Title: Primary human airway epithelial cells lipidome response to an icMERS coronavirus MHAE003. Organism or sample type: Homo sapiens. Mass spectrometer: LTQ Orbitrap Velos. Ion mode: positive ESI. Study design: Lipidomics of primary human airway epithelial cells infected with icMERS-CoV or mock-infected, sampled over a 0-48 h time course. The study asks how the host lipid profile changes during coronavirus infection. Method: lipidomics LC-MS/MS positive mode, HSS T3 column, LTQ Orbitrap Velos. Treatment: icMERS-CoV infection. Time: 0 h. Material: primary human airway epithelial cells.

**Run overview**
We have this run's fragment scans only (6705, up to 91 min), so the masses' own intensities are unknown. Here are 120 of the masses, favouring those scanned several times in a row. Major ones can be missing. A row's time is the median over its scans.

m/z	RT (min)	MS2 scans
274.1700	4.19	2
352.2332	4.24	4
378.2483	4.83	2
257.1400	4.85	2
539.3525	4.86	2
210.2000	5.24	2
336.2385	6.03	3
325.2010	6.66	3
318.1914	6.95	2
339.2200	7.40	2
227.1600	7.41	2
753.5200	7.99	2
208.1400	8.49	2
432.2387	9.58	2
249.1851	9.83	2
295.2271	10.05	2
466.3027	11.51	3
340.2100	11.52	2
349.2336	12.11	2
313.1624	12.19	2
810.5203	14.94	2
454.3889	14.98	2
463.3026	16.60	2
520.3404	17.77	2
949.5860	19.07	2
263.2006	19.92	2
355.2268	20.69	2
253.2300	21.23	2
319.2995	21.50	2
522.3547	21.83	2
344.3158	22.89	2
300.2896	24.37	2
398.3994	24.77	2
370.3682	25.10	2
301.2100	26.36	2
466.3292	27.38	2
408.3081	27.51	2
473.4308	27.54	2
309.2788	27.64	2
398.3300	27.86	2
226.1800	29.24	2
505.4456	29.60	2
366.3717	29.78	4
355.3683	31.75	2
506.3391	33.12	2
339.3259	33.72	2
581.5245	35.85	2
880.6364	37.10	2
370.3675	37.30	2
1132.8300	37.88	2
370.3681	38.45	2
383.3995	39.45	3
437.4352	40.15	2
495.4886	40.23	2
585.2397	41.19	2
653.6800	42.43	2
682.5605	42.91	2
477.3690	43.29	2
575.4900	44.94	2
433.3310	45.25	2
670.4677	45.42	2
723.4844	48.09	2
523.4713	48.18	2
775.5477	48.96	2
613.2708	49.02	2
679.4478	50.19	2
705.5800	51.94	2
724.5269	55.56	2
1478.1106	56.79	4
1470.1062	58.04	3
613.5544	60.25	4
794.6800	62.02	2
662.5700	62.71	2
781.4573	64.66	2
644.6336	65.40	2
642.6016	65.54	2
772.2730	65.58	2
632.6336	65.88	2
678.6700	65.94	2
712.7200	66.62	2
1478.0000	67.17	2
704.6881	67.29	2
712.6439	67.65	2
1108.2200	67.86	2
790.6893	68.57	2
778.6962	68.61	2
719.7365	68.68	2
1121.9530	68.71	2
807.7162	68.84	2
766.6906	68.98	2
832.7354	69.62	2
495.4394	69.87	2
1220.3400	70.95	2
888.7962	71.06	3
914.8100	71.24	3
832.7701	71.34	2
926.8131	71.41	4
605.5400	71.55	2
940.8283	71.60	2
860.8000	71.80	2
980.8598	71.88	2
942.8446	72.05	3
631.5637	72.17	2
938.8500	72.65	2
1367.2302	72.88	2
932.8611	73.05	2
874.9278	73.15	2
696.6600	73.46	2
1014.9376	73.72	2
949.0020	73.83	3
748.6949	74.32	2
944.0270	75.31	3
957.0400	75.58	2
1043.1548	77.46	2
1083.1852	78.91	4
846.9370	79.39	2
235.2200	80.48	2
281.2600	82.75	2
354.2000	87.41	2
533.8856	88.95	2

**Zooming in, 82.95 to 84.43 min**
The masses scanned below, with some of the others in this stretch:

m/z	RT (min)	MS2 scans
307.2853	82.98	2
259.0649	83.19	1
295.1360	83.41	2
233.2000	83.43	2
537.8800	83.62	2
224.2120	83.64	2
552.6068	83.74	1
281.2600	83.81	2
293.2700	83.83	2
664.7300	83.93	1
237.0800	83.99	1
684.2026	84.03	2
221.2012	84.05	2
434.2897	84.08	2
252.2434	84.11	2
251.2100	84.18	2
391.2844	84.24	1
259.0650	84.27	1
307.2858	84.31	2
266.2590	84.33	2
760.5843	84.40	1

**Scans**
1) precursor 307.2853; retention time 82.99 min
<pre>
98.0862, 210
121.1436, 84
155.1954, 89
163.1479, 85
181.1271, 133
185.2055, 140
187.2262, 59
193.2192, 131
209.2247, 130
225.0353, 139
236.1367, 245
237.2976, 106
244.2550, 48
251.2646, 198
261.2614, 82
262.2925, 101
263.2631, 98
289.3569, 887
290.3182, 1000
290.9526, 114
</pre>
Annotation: The ion is C18H35N4+. This scan alone may not settle the call. Much of the strong signal is not assigned to this ion.

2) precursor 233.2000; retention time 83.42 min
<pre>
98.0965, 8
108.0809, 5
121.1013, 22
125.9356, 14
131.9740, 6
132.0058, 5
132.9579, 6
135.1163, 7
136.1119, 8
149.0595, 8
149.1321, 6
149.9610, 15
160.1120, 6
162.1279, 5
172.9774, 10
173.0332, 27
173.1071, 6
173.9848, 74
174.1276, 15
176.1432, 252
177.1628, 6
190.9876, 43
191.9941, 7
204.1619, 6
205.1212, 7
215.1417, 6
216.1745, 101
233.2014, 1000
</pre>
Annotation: Tentative formulas, best first: C15H25N2+ 0.77. The first would be C15H24N2 as [M+H]+. Under C15H25N2+: assigned product ions: 216.1745 C15H22N+, 176.1432 C12H18N+, 174.1276 C12H16N+, 121.1013 C9H13+. Neutral losses: NH3 to 216.1745.

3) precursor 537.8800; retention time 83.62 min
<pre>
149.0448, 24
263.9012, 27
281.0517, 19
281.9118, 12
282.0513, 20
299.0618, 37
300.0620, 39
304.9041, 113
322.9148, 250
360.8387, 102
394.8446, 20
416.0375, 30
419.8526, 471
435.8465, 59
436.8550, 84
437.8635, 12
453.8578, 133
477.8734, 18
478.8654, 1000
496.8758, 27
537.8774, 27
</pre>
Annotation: Reads as inorganic or metal-containing ion. Estimated probability 0.80.

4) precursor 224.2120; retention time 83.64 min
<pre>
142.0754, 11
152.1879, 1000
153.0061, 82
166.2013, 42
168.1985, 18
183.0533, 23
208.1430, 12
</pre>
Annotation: The ion is C13H26N3+. This scan alone may not settle the call. Much of the strong signal is not assigned to this ion.

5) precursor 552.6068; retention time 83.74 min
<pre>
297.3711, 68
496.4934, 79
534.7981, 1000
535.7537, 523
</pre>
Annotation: Ion formula probably C37H78NO+.

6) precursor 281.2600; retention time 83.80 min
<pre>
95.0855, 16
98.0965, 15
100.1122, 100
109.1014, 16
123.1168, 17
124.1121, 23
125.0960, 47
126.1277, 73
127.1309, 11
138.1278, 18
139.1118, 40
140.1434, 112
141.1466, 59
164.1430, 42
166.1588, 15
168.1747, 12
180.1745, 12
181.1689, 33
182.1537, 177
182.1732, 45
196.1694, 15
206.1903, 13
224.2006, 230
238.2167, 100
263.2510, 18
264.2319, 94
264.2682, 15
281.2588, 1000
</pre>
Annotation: Ion C17H33N2O+, likely [M+H]+ of C17H32N2O; structure open. Estimated probability 0.73.
Fragment ions:
- 95.0855 = C7H11+
- 98.0965 = C6H12N+
- 100.1122 = C6H14N+
- 109.1014 = C8H13+
- 123.1168 = C9H15+
- 124.1121 = C8H14N+
- 125.0960 = C8H13O+
- 126.1277 = C8H16N+
- 138.1278 = C9H16N+
- 139.1118 = C9H15O+
- 140.1434 = C9H18N+
- 164.1430 = C11H18N+
- 166.1588 = C11H20N+
- 168.1747 = C11H22N+
- 180.1745 = C12H22N+
- 181.1689 = C11H21N2+
- 182.1537 = C11H20NO+ loss of C6H13N
- 196.1694 = C12H22NO+ loss of C5H11N
- 206.1903 = C14H24N+ loss of C3H9NO
- 224.2006 = C14H26NO+ loss of C3H7N
- 238.2167 = C15H28NO+ loss of C2H5N
- 264.2319 = C17H30NO+ loss of NH3
- 281.2588 = precursor

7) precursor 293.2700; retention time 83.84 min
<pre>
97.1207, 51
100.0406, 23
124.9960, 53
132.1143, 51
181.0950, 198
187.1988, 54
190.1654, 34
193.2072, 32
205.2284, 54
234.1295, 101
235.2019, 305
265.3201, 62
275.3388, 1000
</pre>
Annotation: The ion is C17H33N4+. This scan alone may not settle the call. Much of the strong signal is not assigned to this ion.

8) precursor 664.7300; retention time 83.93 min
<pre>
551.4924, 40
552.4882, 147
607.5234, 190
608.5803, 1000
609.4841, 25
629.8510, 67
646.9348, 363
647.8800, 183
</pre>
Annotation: Reads as inorganic or metal-containing ion. Estimated probability 0.80.

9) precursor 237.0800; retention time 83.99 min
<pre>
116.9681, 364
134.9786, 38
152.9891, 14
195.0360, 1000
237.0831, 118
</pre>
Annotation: Reads as inorganic or metal-containing ion. Estimated probability 0.93.

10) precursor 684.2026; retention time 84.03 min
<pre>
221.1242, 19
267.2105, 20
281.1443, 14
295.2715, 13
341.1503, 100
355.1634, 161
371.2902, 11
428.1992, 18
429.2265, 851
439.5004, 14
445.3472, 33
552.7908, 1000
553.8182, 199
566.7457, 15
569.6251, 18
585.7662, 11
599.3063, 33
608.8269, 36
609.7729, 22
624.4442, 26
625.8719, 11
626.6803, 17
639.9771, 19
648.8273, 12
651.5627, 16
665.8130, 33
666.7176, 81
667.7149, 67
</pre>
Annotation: Reads as siloxane background ion. This scan alone may not settle the call. Estimated probability 0.93.

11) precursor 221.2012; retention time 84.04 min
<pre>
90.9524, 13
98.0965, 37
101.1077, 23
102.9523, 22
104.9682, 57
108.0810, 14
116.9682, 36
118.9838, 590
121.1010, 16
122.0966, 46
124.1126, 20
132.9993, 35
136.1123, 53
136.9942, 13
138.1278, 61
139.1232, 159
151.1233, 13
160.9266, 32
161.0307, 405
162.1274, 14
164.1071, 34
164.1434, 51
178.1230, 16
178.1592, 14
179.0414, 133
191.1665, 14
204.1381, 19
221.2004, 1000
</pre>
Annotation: Ion formula probably C14H25N2+. This ion alone may not settle the call.

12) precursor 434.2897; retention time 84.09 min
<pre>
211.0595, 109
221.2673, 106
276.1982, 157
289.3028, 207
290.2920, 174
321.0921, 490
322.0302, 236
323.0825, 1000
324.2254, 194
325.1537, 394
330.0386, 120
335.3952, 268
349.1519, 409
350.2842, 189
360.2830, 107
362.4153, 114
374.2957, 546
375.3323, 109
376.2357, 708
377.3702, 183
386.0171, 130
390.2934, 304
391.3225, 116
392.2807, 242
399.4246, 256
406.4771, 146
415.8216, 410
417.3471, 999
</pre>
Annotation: Ion formula probably C25H40NO5+. Much of the strong signal is not assigned to this ion.

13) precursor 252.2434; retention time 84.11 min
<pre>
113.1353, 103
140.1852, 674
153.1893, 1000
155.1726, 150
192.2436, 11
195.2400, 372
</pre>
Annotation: The ion is C15H30N3+. This scan alone may not settle the call. Much of the strong signal is not assigned to this ion.

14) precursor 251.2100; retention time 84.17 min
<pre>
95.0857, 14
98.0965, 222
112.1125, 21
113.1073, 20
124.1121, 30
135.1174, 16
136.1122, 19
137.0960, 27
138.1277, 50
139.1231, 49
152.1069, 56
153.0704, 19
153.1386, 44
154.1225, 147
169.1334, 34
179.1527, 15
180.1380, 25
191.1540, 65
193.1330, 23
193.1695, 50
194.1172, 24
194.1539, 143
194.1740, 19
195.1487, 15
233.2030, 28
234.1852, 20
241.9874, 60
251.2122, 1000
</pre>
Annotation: Tentative formulas, best first: C15H27N2O+ 0.88. The first would be C15H26N2O as [M+H]+. Under C15H27N2O+: assigned ions: 234.1852 C15H24NO+, 233.2030 C15H25N2+, 195.1487 C11H19N2O+, 194.1539 C12H20NO+, 193.1695 C12H21N2+, 193.1330 C11H17N2O+, 191.1540 C12H19N2+, 180.1380 C11H18NO+, 169.1334 C9H17N2O+, 154.1225 C9H16NO+, 153.1386 C9H17N2+, 152.1069 C9H14NO+, 139.1231 C8H15N2+, 138.1277 C9H16N+, 137.0960 C9H13O+, 136.1122 C9H14N+, 135.1174 C10H15+, 124.1121 C8H14N+, 113.1073 C6H13N2+, 112.1125 C7H14N+, 98.0965 C6H12N+, 95.0857 C7H11+.

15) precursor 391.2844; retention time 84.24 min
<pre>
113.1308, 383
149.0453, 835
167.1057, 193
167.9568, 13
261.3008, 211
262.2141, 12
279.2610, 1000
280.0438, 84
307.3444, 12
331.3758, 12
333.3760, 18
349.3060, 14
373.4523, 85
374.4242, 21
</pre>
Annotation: Ion formula probably C24H39O4+. This scan alone may not settle the call. Much of the strong signal is not assigned to this ion.

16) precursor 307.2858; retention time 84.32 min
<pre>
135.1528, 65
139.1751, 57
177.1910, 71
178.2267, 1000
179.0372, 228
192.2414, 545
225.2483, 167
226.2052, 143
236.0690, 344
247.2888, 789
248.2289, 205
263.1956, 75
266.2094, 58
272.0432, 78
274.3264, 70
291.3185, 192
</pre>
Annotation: The ion is C18H35N4+. This scan alone may not settle the call. Much of the strong signal is not assigned to this ion.

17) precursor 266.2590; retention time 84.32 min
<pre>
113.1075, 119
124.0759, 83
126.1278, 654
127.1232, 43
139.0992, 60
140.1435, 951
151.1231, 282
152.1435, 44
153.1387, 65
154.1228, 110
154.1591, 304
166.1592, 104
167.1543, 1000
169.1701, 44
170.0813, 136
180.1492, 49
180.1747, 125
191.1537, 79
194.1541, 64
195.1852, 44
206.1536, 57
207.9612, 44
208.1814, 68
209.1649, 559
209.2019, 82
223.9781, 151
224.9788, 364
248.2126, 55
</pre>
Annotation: Tentative formulas, best first: C16H32N3+ 0.13. Small ions: 167.1543 C10H19N2+, 166.1592 C11H20N+, 154.1591 C10H20N+, 153.1387 C9H17N2+, 151.1231 C9H15N2+, 140.1435 C9H18N+, 126.1278 C8H16N+, 113.1075 C6H13N2+.

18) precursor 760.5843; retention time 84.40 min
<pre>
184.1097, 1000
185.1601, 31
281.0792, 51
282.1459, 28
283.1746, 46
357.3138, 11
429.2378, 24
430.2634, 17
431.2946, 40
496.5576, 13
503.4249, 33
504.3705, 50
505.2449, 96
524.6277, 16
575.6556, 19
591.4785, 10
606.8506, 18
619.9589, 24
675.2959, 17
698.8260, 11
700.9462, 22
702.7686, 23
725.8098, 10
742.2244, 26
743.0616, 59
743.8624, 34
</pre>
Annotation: Ion formula probably C42H83NO8P+. Estimated probability 0.90. Likely class: Glycerophospholipids.
Fragment ions:
- 184.1097 = C6H19NO3P+

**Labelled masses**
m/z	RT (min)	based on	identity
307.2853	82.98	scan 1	probably C18H35N4+ (the spectrum may be mixed)
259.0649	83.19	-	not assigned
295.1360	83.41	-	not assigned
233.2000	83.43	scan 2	not assigned
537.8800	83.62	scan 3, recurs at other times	probably an inorganic or metal-containing ion (perhaps background, or a peak's tail)
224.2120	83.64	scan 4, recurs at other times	probably C13H26N3+ (the spectrum may be mixed) (perhaps background, or a peak's tail)
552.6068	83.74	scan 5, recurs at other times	tentatively C37H78NO+ (perhaps background, or a peak's tail)
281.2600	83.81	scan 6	probably C17H32N2O [M+H]+
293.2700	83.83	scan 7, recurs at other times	probably C17H33N4+ (the spectrum may be mixed) (perhaps background, or a peak's tail)
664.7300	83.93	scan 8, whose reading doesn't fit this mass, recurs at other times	not assigned (perhaps background, or a peak's tail)
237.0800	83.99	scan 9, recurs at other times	probably an inorganic or metal-containing ion (perhaps background, or a peak's tail)
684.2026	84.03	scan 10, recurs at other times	probably a siloxane background ion (perhaps background, or a peak's tail)
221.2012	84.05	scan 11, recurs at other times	tentatively C14H25N2+ (perhaps background, or a peak's tail)
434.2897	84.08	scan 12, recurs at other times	tentatively C25H40NO5+ (the spectrum may be mixed) (perhaps background, or a peak's tail)
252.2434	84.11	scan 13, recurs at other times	probably C15H30N3+ (the spectrum may be mixed) (perhaps background, or a peak's tail)
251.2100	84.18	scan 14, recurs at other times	not assigned (perhaps background, or a peak's tail)
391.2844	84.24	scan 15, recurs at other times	tentatively C24H39O4+ (the spectrum may be mixed) (perhaps background, or a peak's tail)
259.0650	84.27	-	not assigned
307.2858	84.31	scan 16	probably C18H35N4+ (the spectrum may be mixed)
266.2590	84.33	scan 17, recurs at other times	not assigned (perhaps background, or a peak's tail)
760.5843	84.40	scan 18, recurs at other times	tentatively C42H83NO8P+ (perhaps background, or a peak's tail)